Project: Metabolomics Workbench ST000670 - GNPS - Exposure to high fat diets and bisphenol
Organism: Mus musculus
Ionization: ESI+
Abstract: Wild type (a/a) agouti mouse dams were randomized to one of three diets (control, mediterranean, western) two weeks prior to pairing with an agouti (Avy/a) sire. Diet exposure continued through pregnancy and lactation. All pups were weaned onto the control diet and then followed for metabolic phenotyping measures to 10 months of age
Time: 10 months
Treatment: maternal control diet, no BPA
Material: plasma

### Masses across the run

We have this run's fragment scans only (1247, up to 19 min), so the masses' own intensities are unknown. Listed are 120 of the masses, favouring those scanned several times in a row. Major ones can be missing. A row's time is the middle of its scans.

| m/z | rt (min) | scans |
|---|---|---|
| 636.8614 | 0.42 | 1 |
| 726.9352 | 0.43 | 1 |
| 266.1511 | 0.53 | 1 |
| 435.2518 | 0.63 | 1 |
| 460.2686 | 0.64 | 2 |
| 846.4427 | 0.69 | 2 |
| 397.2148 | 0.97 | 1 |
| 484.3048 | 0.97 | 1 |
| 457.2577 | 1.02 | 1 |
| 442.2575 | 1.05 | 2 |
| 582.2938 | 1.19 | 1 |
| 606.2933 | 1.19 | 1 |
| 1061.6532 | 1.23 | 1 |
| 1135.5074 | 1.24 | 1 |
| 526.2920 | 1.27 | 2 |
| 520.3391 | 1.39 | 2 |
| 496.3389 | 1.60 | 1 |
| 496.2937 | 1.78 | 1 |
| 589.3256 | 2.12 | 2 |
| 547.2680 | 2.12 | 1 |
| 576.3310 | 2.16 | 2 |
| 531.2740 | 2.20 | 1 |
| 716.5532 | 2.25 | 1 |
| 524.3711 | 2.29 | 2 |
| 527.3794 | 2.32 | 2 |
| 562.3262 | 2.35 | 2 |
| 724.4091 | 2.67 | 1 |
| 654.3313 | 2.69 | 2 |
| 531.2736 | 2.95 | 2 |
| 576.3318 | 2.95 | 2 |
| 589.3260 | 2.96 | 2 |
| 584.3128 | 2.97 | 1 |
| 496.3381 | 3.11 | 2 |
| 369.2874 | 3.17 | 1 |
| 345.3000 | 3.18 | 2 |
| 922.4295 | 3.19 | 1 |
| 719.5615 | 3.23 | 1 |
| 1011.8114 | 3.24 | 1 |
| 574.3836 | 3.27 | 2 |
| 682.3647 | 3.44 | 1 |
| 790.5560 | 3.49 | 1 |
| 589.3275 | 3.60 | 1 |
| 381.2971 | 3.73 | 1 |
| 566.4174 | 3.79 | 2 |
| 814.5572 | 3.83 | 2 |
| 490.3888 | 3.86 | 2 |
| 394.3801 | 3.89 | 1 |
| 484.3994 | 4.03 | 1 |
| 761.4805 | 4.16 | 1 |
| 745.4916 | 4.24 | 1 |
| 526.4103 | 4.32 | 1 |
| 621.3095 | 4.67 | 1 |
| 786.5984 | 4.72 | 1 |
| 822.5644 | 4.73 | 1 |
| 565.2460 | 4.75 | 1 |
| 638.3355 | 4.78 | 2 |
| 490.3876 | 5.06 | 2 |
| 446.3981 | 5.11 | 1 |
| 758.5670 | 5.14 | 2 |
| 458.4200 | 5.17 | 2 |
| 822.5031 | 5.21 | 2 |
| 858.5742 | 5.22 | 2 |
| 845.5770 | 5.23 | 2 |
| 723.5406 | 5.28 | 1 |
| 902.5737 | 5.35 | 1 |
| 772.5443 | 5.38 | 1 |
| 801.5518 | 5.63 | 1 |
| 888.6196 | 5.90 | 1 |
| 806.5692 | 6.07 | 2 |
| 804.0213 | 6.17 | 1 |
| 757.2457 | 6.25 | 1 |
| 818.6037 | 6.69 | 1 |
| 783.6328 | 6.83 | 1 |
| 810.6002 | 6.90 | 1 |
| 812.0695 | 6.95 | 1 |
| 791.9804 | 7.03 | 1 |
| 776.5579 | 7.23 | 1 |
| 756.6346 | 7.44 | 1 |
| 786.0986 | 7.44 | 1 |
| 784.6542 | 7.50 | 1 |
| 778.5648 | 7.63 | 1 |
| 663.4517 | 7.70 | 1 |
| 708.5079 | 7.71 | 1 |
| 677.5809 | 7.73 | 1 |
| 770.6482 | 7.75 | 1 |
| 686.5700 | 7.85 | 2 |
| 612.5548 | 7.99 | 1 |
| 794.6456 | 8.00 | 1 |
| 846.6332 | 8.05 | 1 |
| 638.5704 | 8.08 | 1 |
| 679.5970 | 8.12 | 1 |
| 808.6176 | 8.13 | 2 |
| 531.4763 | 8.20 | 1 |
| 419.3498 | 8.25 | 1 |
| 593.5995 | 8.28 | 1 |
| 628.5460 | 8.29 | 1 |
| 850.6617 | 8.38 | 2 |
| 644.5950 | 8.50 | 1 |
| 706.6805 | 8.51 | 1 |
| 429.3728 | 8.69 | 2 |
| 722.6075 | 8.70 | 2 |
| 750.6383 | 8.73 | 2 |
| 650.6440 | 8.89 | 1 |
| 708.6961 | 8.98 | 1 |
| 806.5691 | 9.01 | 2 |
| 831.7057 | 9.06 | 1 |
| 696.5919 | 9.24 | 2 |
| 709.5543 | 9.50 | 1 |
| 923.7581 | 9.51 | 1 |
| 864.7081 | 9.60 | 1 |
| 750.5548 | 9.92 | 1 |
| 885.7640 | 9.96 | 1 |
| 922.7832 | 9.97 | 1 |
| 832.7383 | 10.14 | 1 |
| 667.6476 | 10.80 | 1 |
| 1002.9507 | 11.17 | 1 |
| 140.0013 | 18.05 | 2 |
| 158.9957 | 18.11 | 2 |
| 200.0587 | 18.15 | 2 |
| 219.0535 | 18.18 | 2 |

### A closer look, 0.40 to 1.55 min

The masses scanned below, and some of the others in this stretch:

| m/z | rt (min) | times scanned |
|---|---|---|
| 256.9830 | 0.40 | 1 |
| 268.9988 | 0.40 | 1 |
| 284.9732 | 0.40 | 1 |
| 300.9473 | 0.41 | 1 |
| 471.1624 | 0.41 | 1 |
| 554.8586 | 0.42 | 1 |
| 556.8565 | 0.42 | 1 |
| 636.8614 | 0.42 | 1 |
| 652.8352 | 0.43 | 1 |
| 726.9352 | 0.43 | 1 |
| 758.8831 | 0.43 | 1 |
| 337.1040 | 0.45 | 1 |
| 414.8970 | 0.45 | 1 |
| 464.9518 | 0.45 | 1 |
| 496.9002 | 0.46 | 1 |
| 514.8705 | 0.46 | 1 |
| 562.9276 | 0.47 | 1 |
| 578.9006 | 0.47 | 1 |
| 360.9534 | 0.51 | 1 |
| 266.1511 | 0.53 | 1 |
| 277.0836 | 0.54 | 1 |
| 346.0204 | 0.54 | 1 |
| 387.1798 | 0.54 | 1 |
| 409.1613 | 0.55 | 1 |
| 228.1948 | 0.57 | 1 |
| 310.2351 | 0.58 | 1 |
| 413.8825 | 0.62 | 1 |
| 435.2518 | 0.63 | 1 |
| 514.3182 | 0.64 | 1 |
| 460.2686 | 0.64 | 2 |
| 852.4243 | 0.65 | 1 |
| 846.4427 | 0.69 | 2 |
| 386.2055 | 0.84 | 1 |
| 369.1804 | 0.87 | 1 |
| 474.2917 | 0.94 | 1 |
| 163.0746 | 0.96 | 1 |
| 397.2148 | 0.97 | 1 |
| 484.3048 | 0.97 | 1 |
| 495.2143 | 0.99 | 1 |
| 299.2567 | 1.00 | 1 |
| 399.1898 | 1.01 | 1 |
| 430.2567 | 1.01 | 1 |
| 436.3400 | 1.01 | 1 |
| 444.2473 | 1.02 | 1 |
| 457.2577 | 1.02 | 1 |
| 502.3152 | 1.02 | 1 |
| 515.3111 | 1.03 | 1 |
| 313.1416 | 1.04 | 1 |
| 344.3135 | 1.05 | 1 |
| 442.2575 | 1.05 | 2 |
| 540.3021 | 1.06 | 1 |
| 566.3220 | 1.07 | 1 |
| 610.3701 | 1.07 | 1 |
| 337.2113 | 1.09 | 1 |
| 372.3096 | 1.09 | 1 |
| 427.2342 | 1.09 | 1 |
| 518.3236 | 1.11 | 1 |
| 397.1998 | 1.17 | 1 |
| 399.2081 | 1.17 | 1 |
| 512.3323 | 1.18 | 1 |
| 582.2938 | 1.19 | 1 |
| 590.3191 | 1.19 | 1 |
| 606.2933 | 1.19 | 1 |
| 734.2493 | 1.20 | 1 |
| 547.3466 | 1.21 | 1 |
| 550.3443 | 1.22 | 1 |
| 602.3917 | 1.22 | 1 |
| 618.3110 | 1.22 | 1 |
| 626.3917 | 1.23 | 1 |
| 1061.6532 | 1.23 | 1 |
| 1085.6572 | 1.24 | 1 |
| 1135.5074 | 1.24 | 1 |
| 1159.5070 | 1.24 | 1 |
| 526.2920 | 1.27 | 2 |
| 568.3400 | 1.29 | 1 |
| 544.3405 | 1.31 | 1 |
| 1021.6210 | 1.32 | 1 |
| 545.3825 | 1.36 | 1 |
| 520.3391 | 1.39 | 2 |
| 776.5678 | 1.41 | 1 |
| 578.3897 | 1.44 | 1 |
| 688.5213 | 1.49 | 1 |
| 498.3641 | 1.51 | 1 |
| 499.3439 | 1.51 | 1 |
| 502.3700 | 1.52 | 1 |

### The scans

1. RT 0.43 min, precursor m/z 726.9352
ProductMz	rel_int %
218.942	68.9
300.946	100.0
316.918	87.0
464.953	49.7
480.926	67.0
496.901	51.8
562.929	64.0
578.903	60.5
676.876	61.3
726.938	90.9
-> Probably not a sample metabolite as such: salt cluster ion, C14H24O18PNa6K2+. Estimated probability 0.54.

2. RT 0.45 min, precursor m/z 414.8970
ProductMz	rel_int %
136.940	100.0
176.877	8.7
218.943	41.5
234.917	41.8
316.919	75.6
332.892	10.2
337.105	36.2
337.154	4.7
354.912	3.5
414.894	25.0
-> Likely inorganic or metal-containing ion. Estimated probability 0.80.

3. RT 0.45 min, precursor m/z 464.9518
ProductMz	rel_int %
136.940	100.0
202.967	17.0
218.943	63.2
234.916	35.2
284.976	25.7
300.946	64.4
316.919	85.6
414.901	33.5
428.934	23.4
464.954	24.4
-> Likely inorganic or metal-containing ion. Estimated probability 0.80.

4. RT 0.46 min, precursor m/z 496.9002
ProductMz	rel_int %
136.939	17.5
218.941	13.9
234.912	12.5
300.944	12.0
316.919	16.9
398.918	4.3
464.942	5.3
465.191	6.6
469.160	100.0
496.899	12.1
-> Likely inorganic or metal-containing ion. A better scan would help confirm this. Estimated probability 0.71.

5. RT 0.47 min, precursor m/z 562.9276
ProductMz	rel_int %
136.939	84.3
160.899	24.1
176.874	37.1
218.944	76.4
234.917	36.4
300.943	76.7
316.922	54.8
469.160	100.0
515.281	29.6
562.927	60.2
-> Likely inorganic or metal-containing ion. A better scan would help confirm this. Estimated probability 0.57.

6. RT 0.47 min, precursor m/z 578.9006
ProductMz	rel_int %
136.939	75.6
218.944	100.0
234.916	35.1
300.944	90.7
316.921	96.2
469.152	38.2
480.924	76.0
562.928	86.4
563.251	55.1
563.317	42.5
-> Likely inorganic or metal-containing ion. A better scan would help confirm this. Estimated probability 0.52.

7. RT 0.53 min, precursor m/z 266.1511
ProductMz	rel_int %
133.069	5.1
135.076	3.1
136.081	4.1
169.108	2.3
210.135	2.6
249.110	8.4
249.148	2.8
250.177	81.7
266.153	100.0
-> Ion formula probably C13H25KNO2+. This ion alone may not settle the call.

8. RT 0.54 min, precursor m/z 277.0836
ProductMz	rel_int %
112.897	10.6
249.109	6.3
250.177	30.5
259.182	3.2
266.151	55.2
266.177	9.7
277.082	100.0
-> Ion formula probably C13H18KO4+. This ion alone may not settle the call.

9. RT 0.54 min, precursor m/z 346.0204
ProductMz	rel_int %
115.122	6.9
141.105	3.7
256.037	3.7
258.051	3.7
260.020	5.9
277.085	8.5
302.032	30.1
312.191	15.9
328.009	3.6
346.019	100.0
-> Losses from the precursor: H2O to 328.009, CO2 to 302.032, C3H2O3 to 260.020. No formula scored well. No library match.

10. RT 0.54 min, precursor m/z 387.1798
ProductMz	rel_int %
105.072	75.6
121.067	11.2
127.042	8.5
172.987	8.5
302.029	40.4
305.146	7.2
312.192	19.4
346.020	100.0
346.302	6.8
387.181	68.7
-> Ion formula probably C22H27O6+. A better scan would help confirm this. Much of the strong signal is not assigned to this ion.

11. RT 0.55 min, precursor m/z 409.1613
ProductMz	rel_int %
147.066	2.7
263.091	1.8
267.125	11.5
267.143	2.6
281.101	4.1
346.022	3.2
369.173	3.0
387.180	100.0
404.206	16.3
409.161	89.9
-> Ion formula probably C22H26NaO6+. This ion alone may not settle the call. Much of the strong signal is not assigned to this ion.

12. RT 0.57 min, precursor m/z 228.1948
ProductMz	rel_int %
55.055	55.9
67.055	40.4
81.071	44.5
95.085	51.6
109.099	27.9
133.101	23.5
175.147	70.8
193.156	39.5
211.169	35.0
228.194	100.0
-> Losses from the precursor: NH3 to 211.169. No formula scored well. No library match.

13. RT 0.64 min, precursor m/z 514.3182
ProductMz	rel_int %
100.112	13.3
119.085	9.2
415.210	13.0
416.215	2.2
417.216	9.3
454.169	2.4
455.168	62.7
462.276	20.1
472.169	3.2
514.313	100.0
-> Fragments with one fitting formula: 119.085 C9H11+, 100.112 C6H14N+. No formula scored well. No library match.

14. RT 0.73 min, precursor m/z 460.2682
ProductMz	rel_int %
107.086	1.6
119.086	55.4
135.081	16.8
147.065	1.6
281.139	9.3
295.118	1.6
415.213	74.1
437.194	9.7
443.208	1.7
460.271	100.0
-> Ion formula probably C26H38NO6+. Estimated probability 0.59.
Annotated peaks:
m/z 119.086 C9H11+
m/z 135.081 C9H11O+
m/z 281.139 C15H21O5+
m/z 415.213 C24H31O6+ (loss of C2H7N)
m/z 460.271 C26H38NO6+ precursor

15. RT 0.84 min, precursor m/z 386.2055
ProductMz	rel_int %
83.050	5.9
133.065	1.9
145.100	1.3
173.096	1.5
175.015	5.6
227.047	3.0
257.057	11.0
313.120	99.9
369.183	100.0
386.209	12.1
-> Ion formula probably C19H33NO5P+. Estimated probability 0.57.
Annotated peaks:
m/z 83.050 C5H7O+
m/z 175.015 C6H8O4P+
m/z 257.057 C11H14O5P+
m/z 313.120 C15H22O5P+ (loss of C4H11N)
m/z 369.183 C19H30O5P+ (loss of NH3)
m/z 386.209 C19H33NO5P+ precursor

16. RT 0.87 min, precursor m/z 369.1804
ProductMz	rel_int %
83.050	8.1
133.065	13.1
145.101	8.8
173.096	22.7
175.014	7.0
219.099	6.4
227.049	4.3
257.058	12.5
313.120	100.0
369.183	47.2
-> Ion formula probably C21H25N2O4+. Estimated probability 0.73.
Annotated peaks:
m/z 83.050 C5H7O+
m/z 133.065 C9H9O+
m/z 145.101 C11H13+
m/z 173.096 C12H13O+
m/z 313.120 C17H17N2O4+ (loss of C4H8)
m/z 369.183 C21H25N2O4+ precursor

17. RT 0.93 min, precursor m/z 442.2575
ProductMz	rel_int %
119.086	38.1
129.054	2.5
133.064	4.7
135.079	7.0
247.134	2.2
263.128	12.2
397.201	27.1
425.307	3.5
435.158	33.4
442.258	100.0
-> Losses from the precursor: C2H7N to 397.201. Fragments with one fitting formula: 119.086 C9H11+. No formula scored well. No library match.

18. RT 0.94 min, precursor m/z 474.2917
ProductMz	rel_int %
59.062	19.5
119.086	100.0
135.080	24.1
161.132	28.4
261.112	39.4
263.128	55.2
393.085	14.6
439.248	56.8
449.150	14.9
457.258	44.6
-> Fragments with one fitting formula: 161.132 C12H17+, 119.086 C9H11+. No formula scored well. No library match.

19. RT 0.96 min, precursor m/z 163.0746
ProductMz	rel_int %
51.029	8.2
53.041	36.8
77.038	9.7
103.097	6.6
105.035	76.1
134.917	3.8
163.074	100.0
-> Ion formula probably C10H11O2+. A better scan would help confirm this. Much of the strong signal is not assigned to this ion.

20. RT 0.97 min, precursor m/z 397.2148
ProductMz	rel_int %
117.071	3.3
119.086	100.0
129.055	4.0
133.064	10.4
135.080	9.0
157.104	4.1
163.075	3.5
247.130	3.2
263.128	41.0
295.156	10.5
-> Fragments with one fitting formula: 119.086 C9H11+. Candidate ion formulas, none certain: C20H33N2O4S+ 0.22. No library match.

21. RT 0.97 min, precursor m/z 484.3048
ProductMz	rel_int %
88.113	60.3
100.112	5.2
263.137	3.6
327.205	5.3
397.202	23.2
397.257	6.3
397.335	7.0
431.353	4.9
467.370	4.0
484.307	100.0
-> Fragments with one fitting formula: 100.112 C6H14N+, 88.113 C5H14N+. No formula scored well. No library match.

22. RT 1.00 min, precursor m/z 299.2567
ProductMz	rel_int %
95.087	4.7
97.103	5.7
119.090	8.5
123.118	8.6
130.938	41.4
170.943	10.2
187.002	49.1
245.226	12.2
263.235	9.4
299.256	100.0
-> Composition C18H35O3+; not identified further. A better scan would help confirm this.

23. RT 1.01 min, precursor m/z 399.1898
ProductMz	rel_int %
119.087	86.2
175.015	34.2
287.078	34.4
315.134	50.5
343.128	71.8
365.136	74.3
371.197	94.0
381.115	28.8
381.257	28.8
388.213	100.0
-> Losses from the precursor: CO to 371.197, C4H8 to 343.128. No formula scored well. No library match.

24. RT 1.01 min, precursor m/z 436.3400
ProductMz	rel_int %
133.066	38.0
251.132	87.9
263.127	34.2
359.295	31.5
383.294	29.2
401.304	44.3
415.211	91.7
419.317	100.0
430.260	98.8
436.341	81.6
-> Ion formula probably C26H46NO4+. Much of the strong signal is not assigned to this ion.

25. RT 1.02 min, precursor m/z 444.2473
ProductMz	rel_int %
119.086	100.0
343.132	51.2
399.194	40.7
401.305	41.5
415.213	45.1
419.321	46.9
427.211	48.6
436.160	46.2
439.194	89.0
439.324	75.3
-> Fragments with one fitting formula: 119.086 C9H11+. No formula scored well. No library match.

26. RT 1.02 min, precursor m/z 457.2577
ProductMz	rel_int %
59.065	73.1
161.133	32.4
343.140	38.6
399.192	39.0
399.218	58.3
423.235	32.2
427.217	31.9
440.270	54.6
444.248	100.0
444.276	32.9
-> Fragments with one fitting formula: 161.133 C12H17+. No formula scored well. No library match.

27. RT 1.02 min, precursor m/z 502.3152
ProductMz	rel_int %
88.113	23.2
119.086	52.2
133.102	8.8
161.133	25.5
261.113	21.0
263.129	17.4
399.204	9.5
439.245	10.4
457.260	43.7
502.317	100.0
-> Losses from the precursor: C2H7N to 457.260. Candidate ion formulas, none certain: C29H44NO6+ 0.62. Under C29H44NO6+: assigned product ions: 457.260 C27H37O6+, 439.245 C27H35O5+, 263.129 C15H19O4+, 261.113 C15H17O4+, 161.133 C12H17+, 133.102 C10H13+, 119.086 C9H11+. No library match.

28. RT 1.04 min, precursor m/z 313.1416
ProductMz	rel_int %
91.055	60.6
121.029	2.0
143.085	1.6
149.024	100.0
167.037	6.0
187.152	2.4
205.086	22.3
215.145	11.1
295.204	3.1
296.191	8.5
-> [M+H]+ of C19H20O4; probably Benzyl butyl phthalate, CCCCOC(=O)c1ccccc1C(=O)OCc1ccccc1 or a near isomer. Estimated probability 0.80.
Chance of each structure for C19H20O4 [M+H]+:
Benzyl butyl phthalate, CCCCOC(=O)c1ccccc1C(=O)OCc1ccccc1: 44%
not listed: 56%
Annotated peaks:
m/z 91.055 C7H7+
m/z 149.024 C8H5O3+
m/z 205.086 C12H13O3+
m/z 215.145 C15H19O+ (loss of C4H2O3)

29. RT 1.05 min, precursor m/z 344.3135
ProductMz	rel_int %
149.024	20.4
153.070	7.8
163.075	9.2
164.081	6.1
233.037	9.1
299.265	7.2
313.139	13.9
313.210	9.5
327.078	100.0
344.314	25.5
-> Ion formula probably C20H42NO3+. A better scan would help confirm this. Much of the strong signal is not assigned to this ion.

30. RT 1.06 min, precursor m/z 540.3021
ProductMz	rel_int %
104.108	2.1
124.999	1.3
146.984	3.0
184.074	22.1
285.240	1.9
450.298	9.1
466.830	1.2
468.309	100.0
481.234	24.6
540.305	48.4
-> Ion formula probably C26H48NNaO7P+. A better scan would help confirm this. Estimated probability 0.57.
Annotated peaks:
m/z 468.309 C22H47NO7P+ (loss of C4HNa)
m/z 481.234 C23H39NaO7P+ (loss of C3H9N)
m/z 540.305 C26H48NNaO7P+ precursor

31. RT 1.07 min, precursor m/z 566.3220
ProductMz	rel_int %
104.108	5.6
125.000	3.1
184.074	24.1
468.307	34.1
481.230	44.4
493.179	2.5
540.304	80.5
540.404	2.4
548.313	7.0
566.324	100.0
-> Ion C28H50NNaO7P+, likely [M+Na]+ of C28H50NO7P; structure open. A better scan would help confirm this. Estimated probability 0.84.
Annotated peaks:
m/z 104.108 C5H14NO+
m/z 481.230 C23H39NaO7P+ (loss of C5H11N)
m/z 540.304 C26H48NNaO7P+ (loss of C2H2)
m/z 548.313 C28H48NNaO6P+ (loss of H2O)
m/z 566.324 C28H50NNaO7P+ precursor

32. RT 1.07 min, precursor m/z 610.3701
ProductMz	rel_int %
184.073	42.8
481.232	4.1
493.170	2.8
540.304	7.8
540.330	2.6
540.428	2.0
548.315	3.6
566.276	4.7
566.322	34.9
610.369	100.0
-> Composition C29H57NO10P+; not identified further. Estimated probability 0.91. Class: Glycerophospholipids.
Annotated peaks:
m/z 184.073 C5H15NO4P+
m/z 540.330 C25H51NO9P+ (loss of C4H6O)
m/z 610.369 C29H57NO10P+ precursor

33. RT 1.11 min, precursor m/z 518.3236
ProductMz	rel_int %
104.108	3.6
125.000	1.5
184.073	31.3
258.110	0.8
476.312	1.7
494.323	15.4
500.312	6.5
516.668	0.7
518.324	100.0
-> LPC 18:3, C26H48NO7P, [M+H]+; lysophosphatidylcholine by its class-specific fragments.
Annotated peaks:
m/z 104.108 C5H14NO+
m/z 125.000 C2H6O4P+
m/z 184.073 C5H15NO4P+
m/z 476.312 C24H47NO6P+ (loss of C2H2O)
m/z 500.312 C26H47NO6P+ (loss of H2O)
m/z 518.324 C26H49NO7P+ precursor

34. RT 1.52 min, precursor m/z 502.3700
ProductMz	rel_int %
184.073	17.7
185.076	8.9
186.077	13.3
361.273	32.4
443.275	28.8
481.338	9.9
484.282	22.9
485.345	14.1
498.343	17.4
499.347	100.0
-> Ion formula probably C27H52NO7+. A better scan would help confirm this.

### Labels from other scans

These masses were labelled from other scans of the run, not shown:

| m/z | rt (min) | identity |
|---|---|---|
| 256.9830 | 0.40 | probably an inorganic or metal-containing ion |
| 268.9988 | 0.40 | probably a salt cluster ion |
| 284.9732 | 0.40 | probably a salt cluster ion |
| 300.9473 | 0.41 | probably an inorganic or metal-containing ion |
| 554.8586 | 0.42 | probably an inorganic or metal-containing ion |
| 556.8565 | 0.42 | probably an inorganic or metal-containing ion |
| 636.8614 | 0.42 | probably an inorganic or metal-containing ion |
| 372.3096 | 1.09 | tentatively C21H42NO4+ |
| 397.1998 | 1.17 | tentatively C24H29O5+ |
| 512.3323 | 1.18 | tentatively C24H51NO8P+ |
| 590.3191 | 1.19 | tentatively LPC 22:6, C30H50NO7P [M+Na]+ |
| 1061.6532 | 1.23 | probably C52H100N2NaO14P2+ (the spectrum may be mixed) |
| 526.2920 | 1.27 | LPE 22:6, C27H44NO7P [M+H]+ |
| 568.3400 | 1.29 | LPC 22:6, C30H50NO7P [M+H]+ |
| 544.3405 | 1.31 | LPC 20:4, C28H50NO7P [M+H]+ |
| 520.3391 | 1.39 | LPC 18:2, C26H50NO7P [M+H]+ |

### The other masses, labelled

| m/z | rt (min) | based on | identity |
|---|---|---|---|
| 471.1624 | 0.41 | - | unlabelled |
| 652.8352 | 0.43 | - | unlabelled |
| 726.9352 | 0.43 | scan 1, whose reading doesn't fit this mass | unlabelled |
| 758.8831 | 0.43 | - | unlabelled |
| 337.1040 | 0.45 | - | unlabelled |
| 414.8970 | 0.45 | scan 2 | probably an inorganic or metal-containing ion |
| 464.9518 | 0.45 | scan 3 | probably an inorganic or metal-containing ion |
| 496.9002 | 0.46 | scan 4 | probably an inorganic or metal-containing ion |
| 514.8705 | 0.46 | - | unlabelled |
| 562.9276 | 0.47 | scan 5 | probably an inorganic or metal-containing ion |
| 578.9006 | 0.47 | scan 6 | probably an inorganic or metal-containing ion |
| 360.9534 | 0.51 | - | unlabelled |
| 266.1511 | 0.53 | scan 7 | tentatively C13H25KNO2+ |
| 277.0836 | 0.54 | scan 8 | tentatively C13H18KO4+ |
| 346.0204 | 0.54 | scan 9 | unlabelled |
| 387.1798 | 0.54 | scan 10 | tentatively C22H27O6+ (the spectrum may be mixed) |
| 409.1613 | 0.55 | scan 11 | tentatively C22H26NaO6+ (the spectrum may be mixed) |
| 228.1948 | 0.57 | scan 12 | unlabelled |
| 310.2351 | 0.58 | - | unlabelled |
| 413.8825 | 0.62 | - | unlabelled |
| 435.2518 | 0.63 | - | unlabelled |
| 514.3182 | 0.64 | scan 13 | unlabelled |
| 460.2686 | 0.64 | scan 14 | tentatively C26H38NO6+ |
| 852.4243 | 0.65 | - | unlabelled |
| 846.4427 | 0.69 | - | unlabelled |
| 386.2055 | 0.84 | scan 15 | tentatively C19H33NO5P+ |
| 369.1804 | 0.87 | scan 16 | tentatively C21H25N2O4+ |
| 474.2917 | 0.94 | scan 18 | unlabelled |
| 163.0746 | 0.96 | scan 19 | tentatively C10H11O2+ (the spectrum may be mixed) |
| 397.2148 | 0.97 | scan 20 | unlabelled |
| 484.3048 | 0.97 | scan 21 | unlabelled |
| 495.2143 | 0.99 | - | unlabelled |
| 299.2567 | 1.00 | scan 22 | probably C18H35O3+ |
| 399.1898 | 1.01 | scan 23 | unlabelled |
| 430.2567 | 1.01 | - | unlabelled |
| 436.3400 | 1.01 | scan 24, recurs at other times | tentatively C26H46NO4+ (the spectrum may be mixed) (perhaps background, or a peak's tail) |
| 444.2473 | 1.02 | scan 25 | unlabelled |
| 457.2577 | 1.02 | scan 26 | unlabelled |
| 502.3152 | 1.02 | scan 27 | unlabelled |
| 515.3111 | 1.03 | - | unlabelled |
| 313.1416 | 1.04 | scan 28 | likely Benzyl butyl phthalate or an isomer, C19H20O4 [M+H]+, usually a lab contaminant |
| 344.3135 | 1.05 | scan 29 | tentatively C20H42NO3+ (the spectrum may be mixed) |
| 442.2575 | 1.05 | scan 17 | unlabelled |
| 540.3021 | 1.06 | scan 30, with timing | probably [M+Na]+ of the molecule that gives 518.3236 (LPC 18:3) |
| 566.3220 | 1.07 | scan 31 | probably C28H50NO7P [M+Na]+ |
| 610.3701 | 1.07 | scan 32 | C29H57NO10P+ |
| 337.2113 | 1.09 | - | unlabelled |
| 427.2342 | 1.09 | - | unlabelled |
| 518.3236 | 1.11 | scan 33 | LPC 18:3, C26H48NO7P [M+H]+ |
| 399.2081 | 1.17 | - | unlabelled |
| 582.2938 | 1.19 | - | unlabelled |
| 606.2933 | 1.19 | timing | probably [M+K]+ of the molecule that gives 590.3191 (tentatively LPC 22:6) |
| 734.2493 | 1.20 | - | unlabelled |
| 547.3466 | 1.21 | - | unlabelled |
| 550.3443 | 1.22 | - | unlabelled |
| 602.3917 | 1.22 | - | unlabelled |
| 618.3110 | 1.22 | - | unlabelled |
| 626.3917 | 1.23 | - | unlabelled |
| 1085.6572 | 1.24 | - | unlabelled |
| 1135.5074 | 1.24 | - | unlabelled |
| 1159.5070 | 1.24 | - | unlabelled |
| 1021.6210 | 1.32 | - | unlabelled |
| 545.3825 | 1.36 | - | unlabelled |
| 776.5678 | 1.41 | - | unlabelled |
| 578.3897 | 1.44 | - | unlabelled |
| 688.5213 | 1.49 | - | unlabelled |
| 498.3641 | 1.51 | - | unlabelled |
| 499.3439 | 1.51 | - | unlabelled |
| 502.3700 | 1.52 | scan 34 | tentatively C27H52NO7+ |

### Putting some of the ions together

- At 1.11 min, 2 masses probably come from one molecule, LPC 18:3 (C26H48NO7P): 518.3236 [M+H]+ and 540.3021 [M+Na]+.
- At 1.19 min, 2 masses probably come from one molecule, tentatively LPC 22:6 (C30H50NO7P): 590.3191 [M+Na]+ and 606.2933 [M+K]+.